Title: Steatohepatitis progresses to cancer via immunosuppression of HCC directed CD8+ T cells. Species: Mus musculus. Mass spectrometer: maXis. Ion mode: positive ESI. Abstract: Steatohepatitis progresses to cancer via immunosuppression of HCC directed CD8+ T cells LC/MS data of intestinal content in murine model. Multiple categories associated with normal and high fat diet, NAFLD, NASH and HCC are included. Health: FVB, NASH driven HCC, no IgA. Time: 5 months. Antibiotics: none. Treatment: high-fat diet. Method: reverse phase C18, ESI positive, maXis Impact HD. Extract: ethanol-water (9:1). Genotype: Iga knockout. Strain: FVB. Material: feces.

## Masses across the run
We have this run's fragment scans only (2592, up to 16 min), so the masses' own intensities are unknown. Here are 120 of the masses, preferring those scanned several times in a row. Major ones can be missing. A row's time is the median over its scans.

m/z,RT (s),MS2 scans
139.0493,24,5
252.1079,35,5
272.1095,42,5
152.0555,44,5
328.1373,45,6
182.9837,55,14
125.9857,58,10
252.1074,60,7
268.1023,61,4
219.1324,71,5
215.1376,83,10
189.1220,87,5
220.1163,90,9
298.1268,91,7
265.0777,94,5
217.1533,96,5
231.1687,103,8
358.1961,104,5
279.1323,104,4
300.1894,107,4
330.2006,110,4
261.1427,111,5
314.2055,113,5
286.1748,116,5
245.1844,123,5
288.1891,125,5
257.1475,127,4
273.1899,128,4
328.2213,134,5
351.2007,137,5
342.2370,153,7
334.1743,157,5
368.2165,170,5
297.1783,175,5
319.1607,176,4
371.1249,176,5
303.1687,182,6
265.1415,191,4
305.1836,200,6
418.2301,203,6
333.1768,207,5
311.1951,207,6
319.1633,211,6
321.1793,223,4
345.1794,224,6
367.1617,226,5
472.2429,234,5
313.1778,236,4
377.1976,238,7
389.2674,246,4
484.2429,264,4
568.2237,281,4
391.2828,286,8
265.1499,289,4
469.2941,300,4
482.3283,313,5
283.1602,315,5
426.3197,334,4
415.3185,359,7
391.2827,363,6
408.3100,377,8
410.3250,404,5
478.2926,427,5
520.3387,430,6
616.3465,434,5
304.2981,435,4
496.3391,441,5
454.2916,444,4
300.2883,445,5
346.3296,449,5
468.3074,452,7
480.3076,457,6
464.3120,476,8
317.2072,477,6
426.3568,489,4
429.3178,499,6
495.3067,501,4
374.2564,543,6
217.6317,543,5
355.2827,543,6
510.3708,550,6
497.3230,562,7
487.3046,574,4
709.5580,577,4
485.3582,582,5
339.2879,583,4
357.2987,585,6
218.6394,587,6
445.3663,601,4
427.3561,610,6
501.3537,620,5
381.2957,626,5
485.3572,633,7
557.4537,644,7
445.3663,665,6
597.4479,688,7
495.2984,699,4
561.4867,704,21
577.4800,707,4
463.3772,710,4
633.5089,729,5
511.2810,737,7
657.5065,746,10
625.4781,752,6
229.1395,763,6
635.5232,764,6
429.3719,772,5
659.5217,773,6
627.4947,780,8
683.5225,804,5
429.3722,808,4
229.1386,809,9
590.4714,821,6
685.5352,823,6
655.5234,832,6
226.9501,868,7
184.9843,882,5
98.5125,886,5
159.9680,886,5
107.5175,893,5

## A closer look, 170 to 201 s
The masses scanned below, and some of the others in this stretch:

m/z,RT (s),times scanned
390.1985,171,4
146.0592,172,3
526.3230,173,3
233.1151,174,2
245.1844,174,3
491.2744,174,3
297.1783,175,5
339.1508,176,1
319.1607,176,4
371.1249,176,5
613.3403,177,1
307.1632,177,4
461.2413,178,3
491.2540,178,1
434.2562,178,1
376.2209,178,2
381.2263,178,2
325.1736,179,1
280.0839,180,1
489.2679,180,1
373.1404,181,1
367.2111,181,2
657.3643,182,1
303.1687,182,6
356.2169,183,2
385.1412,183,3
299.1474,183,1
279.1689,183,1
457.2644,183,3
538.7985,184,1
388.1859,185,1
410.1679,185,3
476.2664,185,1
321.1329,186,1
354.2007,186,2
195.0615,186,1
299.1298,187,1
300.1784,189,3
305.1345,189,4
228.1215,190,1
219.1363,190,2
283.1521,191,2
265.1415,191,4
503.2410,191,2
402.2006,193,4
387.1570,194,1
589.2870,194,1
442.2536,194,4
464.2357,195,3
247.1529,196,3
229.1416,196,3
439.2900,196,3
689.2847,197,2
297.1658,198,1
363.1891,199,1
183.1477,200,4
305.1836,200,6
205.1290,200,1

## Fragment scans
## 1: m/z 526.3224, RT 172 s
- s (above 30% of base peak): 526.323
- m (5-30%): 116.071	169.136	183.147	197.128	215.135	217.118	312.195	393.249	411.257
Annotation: Low-mass fragments fit 116.071 C5H10NO2+.

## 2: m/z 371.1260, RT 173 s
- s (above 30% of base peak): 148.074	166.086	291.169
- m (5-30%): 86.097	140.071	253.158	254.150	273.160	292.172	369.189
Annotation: Losses from the precursor: SO3 to 291.169. Low-mass fragments fit 86.097 C5H12N+.

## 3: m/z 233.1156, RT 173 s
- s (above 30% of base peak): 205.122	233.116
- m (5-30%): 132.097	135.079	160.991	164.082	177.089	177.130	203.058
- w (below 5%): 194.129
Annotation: Best ion formula, uncertain: C12H18NaO3+. Another ion of the same compound would help confirm this.

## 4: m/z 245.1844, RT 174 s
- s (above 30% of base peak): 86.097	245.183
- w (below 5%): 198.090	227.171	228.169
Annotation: Ion C12H25N2O3+, likely [M+H]+ of C12H24N2O3; structure open. (p = 0.86).
Possible structures for C12H24N2O3 [M+H]+ (probability): Leucylleucine, CC(C)CC(N)C(=O)NC(CC(C)C)C(=O)O: 22%; H-Leu-Ile-OH, CCC(C)C(NC(=O)C(N)CC(C)C)C(=O)O: 8%; H-Ile-Leu-OH, CCC(C)C(N)C(=O)NC(CC(C)C)C(=O)O: 3%; none of these: 67%
Peak assignments: 245.183 C12H25N2O3+ precursor; 86.097 C5H12N+

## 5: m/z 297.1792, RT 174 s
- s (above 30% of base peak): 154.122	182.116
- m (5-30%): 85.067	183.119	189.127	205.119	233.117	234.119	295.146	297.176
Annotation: Best ion formula, uncertain: C15H25N2O4+. This scan alone may not settle the call. (p = 0.78).
Peak assignments: 297.176 C15H25N2O4+ precursor; 233.117 C14H17O3+; 205.119 C8H17N2O4+ (C7H8 lost); 189.127 C13H17O+; 182.116 C10H16NO2+; 154.122 C9H16NO+

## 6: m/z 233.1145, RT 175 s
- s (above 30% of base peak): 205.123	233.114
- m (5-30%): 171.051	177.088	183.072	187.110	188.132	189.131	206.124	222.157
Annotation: The ion is C12H18NaO3+. Another ion of the same compound would help confirm this.

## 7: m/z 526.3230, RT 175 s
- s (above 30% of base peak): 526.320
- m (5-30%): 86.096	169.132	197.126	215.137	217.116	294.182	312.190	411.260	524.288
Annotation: Ion C25H44N5O7+, likely [M+H]+ of C25H43N5O7; structure open. (p = 0.82). Likely class: Polypeptides. This scan alone may not settle the call.
Peak assignments: 526.320 C25H44N5O7+ precursor; 411.260 C20H35N4O5+; 294.182 C15H24N3O3+; 217.116 C9H17N2O4+; 169.132 C9H17N2O+; 86.096 C5H12N+

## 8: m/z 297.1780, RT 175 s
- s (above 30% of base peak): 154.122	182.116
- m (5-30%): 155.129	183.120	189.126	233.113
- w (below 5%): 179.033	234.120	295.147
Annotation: Ion C15H25N2O4+, likely [M+H]+ of C15H24N2O4; structure open. (p = 0.72).
Peak assignments: 189.126 C13H17O+; 182.116 C10H16NO2+; 154.122 C9H16NO+

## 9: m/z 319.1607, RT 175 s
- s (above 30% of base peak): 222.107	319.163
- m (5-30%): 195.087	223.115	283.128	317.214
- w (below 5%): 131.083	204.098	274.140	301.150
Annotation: Elutes with scan 8, and together they fit one molecule, C15H24N2O4, as [M+H]+ there and [M+Na]+ here. The ion is then C15H24N2NaO4+.
Peak assignments: 319.163 C15H24N2NaO4+ precursor; 301.150 C15H22N2NaO3+ (H2O lost); 274.140 C14H21NNaO3+ (CH3NO lost); 222.107 C10H17NNaO3+ (C5H7NO lost); 204.098 C10H15NNaO2+

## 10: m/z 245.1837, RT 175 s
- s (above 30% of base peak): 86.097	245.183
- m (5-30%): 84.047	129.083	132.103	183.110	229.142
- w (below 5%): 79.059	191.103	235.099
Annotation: Ion C12H25N2O3+, likely [M+H]+ of C12H24N2O3; structure open. (p = 0.79).
Peak assignments: 245.183 C12H25N2O3+ precursor; 132.103 C6H14NO2+; 86.097 C5H12N+

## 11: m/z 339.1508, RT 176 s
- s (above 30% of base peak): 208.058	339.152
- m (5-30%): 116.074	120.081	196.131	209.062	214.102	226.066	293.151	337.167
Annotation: Low-mass fragments fit 120.081 C8H10N+.

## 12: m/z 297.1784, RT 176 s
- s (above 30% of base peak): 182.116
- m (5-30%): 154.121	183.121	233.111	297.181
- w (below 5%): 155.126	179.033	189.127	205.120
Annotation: Ion C15H25N2O4+, likely [M+H]+ of C15H24N2O4; structure open. (p = 0.72).
Peak assignments: 297.181 C15H25N2O4+ precursor; 205.120 C13H17O2+ (C2H8N2O2 lost); 189.127 C13H17O+; 182.116 C10H16NO2+; 154.121 C9H16NO+

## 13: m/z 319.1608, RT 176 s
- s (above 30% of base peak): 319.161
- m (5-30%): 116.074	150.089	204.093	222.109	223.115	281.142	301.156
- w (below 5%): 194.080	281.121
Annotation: Comes out with scan 8, and together they fit one molecule, C15H24N2O4, as [M+H]+ there and [M+Na]+ here. That would make the ion C15H24N2NaO4+.
Peak assignments: 319.161 C15H24N2NaO4+ precursor; 194.080 C10H12NO3+; 150.089 C7H13NNaO+

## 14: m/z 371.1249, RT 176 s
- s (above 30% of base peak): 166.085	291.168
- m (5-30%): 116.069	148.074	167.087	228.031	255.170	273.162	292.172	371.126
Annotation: Losses from the precursor: SO3 to 291.168. Low-mass fragments fit 116.069 C5H10NO2+.

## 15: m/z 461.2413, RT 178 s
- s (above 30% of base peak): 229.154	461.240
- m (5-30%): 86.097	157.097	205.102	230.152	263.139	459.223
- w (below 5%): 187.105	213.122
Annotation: Ion C20H37N4O6S+, likely [M+H]+ of C20H36N4O6S; structure open. (p = 0.92). Likely class: Carboxylic acids and derivatives. This scan alone may not settle the call.
Possible structures for C20H36N4O6S [M+H]+ (probability): CCC(C)C(NC(=O)C1CCCN1C(=O)C(CCSC)NC(=O)C(N)C(C)O)C(=O)O (in silico): 11%; CSCCC(NC(=O)C(N)C(C)O)C(=O)N1CCCC1C(=O)NC(CC(C)C)C(=O)O (in silico): 5%; none of these: 84%
Peak assignments: 461.240 C20H37N4O6S+ precursor; 230.152 C15H20NO+; 229.154 C11H21N2O3+; 213.122 C10H17N2O3+; 187.105 C8H15N2O3+; 157.097 C7H13N2O2+; 86.097 C5H12N+

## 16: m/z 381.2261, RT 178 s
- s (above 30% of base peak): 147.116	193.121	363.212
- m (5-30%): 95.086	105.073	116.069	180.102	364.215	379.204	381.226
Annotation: Losses from the precursor: H2O to 363.212. Low-mass fragments fit 116.069 C5H10NO2+, 95.086 C7H11+.

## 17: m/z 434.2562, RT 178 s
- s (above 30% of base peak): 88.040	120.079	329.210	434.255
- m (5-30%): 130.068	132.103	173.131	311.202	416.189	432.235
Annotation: Low-mass fragments fit 88.040 C3H6NO2+.

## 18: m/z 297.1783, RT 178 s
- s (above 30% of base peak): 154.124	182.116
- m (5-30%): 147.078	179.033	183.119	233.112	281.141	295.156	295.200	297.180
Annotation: Ion C15H25N2O4+, likely [M+H]+ of C15H24N2O4; structure open. This scan alone may not settle the call. (p = 0.76).
Peak assignments: 297.180 C15H25N2O4+ precursor; 182.116 C10H16NO2+; 147.078 C10H11O+

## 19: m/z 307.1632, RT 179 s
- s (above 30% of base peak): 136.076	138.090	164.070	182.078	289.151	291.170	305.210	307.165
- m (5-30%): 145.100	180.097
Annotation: Best ion formula, uncertain: C16H23N2O4+. This scan alone may not settle the call. (p = 0.78).
Peak assignments: 307.165 C16H23N2O4+ precursor; 289.151 C16H21N2O3+ (H2O lost); 164.070 C9H10NO2+; 145.100 C11H13+; 138.090 C8H12NO+; 136.076 C8H10NO+

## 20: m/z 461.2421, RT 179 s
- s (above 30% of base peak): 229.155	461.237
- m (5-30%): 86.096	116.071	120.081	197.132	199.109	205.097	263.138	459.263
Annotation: Ion C20H37N4O6S+, likely [M+H]+ of C20H36N4O6S; structure open. (p = 0.92). Likely class: Carboxylic acids and derivatives. This scan alone may not settle the call.
Possible structures for C20H36N4O6S [M+H]+ (probability): CCC(C)C(NC(=O)C1CCCN1C(=O)C(CCSC)NC(=O)C(N)C(C)O)C(=O)O (in silico): 11%; CSCCC(NC(=O)C(N)C(C)O)C(=O)N1CCCC1C(=O)NC(CC(C)C)C(=O)O (in silico): 5%; none of these: 84%
Peak assignments: 461.237 C20H37N4O6S+ precursor; 263.138 C14H19N2O3+; 229.155 C11H21N2O3+; 205.097 C11H13N2O2+; 197.132 C15H17+; 120.081 C8H10N+; 116.071 C5H10NO2+; 86.096 C5H12N+

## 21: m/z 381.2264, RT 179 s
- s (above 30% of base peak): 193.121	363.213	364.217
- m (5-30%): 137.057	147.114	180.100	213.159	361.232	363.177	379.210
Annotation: Losses from the precursor: H2O to 363.213.

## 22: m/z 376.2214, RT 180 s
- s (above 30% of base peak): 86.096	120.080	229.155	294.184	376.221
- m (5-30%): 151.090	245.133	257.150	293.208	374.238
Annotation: Ion C20H30N3O4+, likely [M+H]+ of C20H29N3O4; structure open. This scan alone may not settle the call. (p = 0.75).
Possible structures for C20H29N3O4 [M+H]+ (probability): Leu-Pro-Phe, CC(C)CC(N)C(=O)N1CCCC1C(=O)NC(Cc1ccccc1)C(=O)O: 11%; Phe-Pro-Ile, CCC(C)C(NC(=O)C1CCCN1C(=O)C(N)Cc1ccccc1)C(=O)O: 10%; Ile-Pro-Phe, CCC(C)C(N)C(=O)N1CCCC1C(=O)NC(Cc1ccccc1)C(=O)O: 7%; Ile-Phe-Pro, CCC(C)C(N)C(=O)NC(Cc1ccccc1)C(=O)N1CCCC1C(=O)O: 4%; CC(C)CC(N)C(=O)N1CCC(C(=O)NC(C(=O)O)c2ccccc2)CC1: 4%; none of these: 64%
Peak assignments: 376.221 C20H30N3O4+ precursor; 293.208 C18H29O3+ (C2HN3O lost); 245.133 C19H17+; 229.155 C11H21N2O3+; 120.080 C8H10N+; 86.096 C5H12N+

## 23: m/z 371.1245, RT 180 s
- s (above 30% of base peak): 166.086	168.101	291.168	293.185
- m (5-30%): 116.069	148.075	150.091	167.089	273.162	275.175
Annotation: Losses from the precursor: SO3 to 291.168. Low-mass fragments fit 116.069 C5H10NO2+.

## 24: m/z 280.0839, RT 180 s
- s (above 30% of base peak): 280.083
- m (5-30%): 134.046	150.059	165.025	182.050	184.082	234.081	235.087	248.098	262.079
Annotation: Not annotated.

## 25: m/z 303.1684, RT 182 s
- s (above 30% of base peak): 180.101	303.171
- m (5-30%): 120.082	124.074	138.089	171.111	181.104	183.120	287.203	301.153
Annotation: Ion C17H23N2O3+, likely [M+H]+ of C17H22N2O3; structure open. This scan alone may not settle the call. (p = 0.72).
Peak assignments: 303.171 C17H23N2O3+ precursor; 180.101 C10H14NO2+; 171.111 C8H15N2O2+; 124.074 C7H10NO+

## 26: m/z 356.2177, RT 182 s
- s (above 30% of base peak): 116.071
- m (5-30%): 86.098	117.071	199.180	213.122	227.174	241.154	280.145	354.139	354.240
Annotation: Best ion formula, uncertain: C17H30N3O5+. This scan alone may not settle the call. (p = 0.82).
Peak assignments: 241.154 C12H21N2O3+; 227.174 C12H23N2O2+; 213.122 C10H17N2O3+; 199.180 C11H23N2O+; 117.071 C9H9+; 116.071 C5H10NO2+

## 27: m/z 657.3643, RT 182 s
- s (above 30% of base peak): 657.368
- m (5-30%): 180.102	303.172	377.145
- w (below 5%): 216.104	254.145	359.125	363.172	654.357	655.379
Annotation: Best ion formula, uncertain: C28H58NaO15+. Another ion of the same compound would help confirm this.

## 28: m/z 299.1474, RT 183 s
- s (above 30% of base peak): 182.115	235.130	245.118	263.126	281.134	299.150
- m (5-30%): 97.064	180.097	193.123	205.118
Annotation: Losses from the precursor: H2O to 281.134, 2 H2O to 263.126, CH2O2 + H2O to 235.130.

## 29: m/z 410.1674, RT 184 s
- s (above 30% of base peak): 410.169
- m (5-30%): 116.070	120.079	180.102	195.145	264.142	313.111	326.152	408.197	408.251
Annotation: Ion C20H25N3NaO5+, likely [M+Na]+ of C20H25N3O5; structure open. (p = 0.93). Likely class: Carboxylic acids and derivatives. Another ion of the same compound would help confirm this.
Peak assignments: 410.169 C20H25N3NaO5+ precursor; 326.152 C18H20N3O3+ (C2H5NaO2 lost); 180.102 C10H14NO2+; 116.070 C5H10NO2+

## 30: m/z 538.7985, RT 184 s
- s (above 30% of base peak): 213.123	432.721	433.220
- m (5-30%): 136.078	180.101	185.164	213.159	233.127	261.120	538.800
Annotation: No confident match or formula.

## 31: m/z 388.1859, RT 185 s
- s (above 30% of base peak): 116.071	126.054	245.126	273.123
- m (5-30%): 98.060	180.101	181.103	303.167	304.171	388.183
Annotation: Comes out with scan 29, and together they fit one molecule, C20H25N3O5, as [M+Na]+ there and [M+H]+ here. The ion is then C20H26N3O5+.
Possible structures for C20H25N3O5 [M+H]+ (probability): O=CN1CCCC1C(=O)NC(Cc1ccccc1)C(=O)N1CCCC1C(=O)O (in silico): 20%; none of these: 80%
Peak assignments: 388.183 C20H26N3O5+ precursor; 303.167 C17H23N2O3+ (C3H3NO2 lost); 273.123 C15H17N2O3+; 245.126 C14H17N2O2+; 180.101 C10H14NO2+; 126.054 C6H8NO2+; 116.071 C5H10NO2+; 98.060 C5H8NO+

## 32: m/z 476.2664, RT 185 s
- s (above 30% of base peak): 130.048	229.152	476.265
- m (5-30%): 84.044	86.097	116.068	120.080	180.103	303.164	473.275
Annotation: Low-mass fragments fit 86.097 C5H12N+.

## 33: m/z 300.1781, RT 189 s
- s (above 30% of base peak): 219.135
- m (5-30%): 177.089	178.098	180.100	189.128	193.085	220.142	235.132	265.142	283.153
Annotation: Ion C15H26NO5+, likely [M+NH4]+ of C15H22O5; structure open. (p = 0.97).
Peak assignments: 283.153 C15H23O5+ (NH3 lost); 265.142 C15H21O4+ (H2O + NH3 lost); 235.132 C14H19O3+; 219.135 C14H19O2+; 189.128 C13H17O+; 180.100 C10H14NO2+

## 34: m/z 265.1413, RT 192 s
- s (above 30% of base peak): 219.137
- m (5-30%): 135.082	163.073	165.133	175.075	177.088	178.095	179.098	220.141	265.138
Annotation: Elutes with scan 33, and the two masses fit one molecule, C15H22O5, as [M+NH4]+ there and [M+H-H2O]+ here. So this ion is probably C15H21O4+.
Peak assignments: 219.137 C14H19O2+ (CH2O2 lost); 175.075 C11H11O2+ (C4H10O2 lost); 163.073 C10H11O2+

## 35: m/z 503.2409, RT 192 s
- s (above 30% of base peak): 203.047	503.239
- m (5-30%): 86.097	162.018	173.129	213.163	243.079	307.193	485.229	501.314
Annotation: Losses from the precursor: H2O to 485.229. Low-mass fragments fit 86.097 C5H12N+. Tentative formulas, best first: C23H39N2O8S+, score 0.19; C26H35N2O8+, score 0.10.

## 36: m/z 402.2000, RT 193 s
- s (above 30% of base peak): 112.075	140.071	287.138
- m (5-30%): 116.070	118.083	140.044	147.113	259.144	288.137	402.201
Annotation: Ion C21H28N3O5+, likely [M+H]+ of C21H27N3O5; structure open. (p = 0.94). Likely class: Polypeptides.
Possible structures for C21H27N3O5 [M+H]+ (probability): CC(=O)N1CCCC1C(=O)NC(Cc1ccccc1)C(=O)N1CCCC1C(=O)O (in silico): 23%; none of these: 77%
Peak assignments: 402.201 C21H28N3O5+ precursor; 288.137 C20H18NO+; 287.138 C16H19N2O3+; 259.144 C15H19N2O2+; 147.113 C6H15N2O2+; 140.071 C7H10NO2+; 140.044 C5H6N3O2+; 116.070 C5H10NO2+; 112.075 C6H10NO+

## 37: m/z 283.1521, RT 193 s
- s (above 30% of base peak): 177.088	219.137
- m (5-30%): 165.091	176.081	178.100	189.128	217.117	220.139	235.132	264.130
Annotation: Comes out with scan 33, and together they fit one molecule, C15H22O5, as [M+NH4]+ there and [M+H]+ here. So this ion is probably C15H23O5+.
Peak assignments: 235.132 C14H19O3+ (CH4O2 lost); 219.137 C14H19O2+ (CH2O2 + H2O lost); 189.128 C13H17O+ (C2H6O4 lost); 177.088 C11H13O2+; 165.091 C10H13O2+

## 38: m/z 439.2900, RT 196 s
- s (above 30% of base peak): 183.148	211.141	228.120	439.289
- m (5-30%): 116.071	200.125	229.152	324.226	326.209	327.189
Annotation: Ion C22H39N4O5+, likely [M+H]+ of C22H38N4O5; structure open. (p = 0.97). Likely class: Polypeptides.
Possible structures for C22H38N4O5 [M+H]+ (probability): CCC(C)C(N)C(=O)N1CCCC1C(=O)NC(CC(C)C)C(=O)N1CCCC1C(=O)O (in silico): 5%; CC(C)CC(N)C(=O)N1CCCC1C(=O)NC(CC(C)C)C(=O)N1CCCC1C(=O)O (in silico): 4%; CCC(C)C(NC(=O)C1CCCN1C(=O)C(N)CC(C)C)C(=O)N1CCCC1C(=O)O (in silico): 3%; none of these: 88%
Peak assignments: 439.289 C22H39N4O5+ precursor; 327.189 C16H27N2O5+; 324.226 C17H30N3O3+; 229.152 C11H21N2O3+; 211.141 C11H19N2O2+; 183.148 C10H19N2O+; 116.071 C5H10NO2+

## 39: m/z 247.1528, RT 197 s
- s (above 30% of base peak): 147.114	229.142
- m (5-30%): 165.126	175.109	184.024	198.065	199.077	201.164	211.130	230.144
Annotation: Best ion formula, uncertain: C12H23O5+. This scan alone may not settle the call. (p = 0.75).
Peak assignments: 229.142 C12H21O4+ (H2O lost); 211.130 C12H19O3+ (2 H2O lost); 175.109 C12H15O+; 165.126 C11H17O+

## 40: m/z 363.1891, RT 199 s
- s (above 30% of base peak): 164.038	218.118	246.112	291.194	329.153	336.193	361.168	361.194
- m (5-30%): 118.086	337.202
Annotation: Best ion formula, uncertain: C19H27N2O5+. This scan alone may not settle the call.

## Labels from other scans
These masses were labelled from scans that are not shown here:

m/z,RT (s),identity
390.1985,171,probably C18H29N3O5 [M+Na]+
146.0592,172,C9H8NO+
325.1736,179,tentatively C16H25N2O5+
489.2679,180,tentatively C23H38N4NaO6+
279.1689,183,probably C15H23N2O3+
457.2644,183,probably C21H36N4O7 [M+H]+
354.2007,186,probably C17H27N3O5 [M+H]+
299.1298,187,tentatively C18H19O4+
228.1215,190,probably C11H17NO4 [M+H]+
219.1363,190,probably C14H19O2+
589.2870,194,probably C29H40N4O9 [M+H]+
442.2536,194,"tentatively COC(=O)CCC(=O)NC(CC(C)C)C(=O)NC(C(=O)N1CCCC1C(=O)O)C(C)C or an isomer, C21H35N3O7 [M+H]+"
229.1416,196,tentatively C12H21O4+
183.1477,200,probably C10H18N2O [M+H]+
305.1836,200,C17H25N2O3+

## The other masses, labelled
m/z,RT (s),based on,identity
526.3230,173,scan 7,probably C25H43N5O7 [M+H]+
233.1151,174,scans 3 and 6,tentatively C12H18NaO3+
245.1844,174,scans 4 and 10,probably C12H24N2O3 [M+H]+
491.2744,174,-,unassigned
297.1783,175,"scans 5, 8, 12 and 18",probably C15H24N2O4 [M+H]+
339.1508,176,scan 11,unassigned
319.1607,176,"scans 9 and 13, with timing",probably [M+Na]+ of the molecule that gives 297.1783 (C15H24N2O4)
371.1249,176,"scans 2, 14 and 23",unassigned
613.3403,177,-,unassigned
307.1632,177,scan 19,tentatively C16H23N2O4+
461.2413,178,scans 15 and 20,probably C20H36N4O6S [M+H]+
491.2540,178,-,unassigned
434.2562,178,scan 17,unassigned
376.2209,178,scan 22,probably C20H29N3O4 [M+H]+
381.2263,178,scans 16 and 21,unassigned
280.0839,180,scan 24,unassigned
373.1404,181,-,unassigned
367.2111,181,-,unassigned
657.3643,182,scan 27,tentatively C28H58NaO15+
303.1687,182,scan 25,probably C17H22N2O3 [M+H]+
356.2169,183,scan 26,tentatively C17H30N3O5+
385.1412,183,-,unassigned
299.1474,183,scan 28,unassigned
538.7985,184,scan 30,unassigned
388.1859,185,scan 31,probably C20H25N3O5 [M+H]+
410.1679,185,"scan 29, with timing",probably [M+Na]+ of the molecule that gives 388.1859 (C20H25N3O5)
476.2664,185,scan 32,unassigned
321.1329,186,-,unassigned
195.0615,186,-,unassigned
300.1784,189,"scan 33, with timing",probably [M+NH4]+ of the molecule that gives 283.1521 (C15H22O5)
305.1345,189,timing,probably [M+Na]+ of the molecule that gives 283.1521 (C15H22O5)
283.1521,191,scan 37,probably C15H22O5 [M+H]+
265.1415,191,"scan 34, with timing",probably [M+H-H2O]+ of the molecule that gives 283.1521 (C15H22O5)
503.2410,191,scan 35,unassigned
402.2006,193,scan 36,probably C21H27N3O5 [M+H]+
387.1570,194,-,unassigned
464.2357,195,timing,probably [M+Na]+ of the molecule that gives 442.2536 (C21H35N3O7)
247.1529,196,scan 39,tentatively C12H23O5+
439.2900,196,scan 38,probably C22H38N4O5 [M+H]+
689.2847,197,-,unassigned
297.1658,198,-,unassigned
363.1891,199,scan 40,tentatively C19H27N2O5+
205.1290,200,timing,probably [M+Na]+ of the molecule that gives 183.1477 (C10H18N2O)

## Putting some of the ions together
- At 175 s, 2 masses probably come from one molecule, C15H24N2O4: 297.1783 [M+H]+ and 319.1607 [M+Na]+.
- At 185 s, 2 masses probably come from one molecule, C20H25N3O5: 388.1859 [M+H]+ and 410.1679 [M+Na]+.
- At 191 s, 4 masses probably come from one molecule, C15H22O5: 283.1521 [M+H]+, 305.1345 [M+Na]+, 300.1784 [M+NH4]+ and 265.1415 [M+H-H2O]+.
- At 194 s, 2 masses probably come from one molecule, tentatively COC(=O)CCC(=O)NC(CC(C)C)C(=O)NC(C(=O)N1CCCC1C(=O)O)C(C)C or an isomer (C21H35N3O7): 442.2536 [M+H]+ and 464.2357 [M+Na]+.
- At 200 s, 2 masses probably come from one molecule, C10H18N2O: 183.1477 [M+H]+ and 205.1290 [M+Na]+.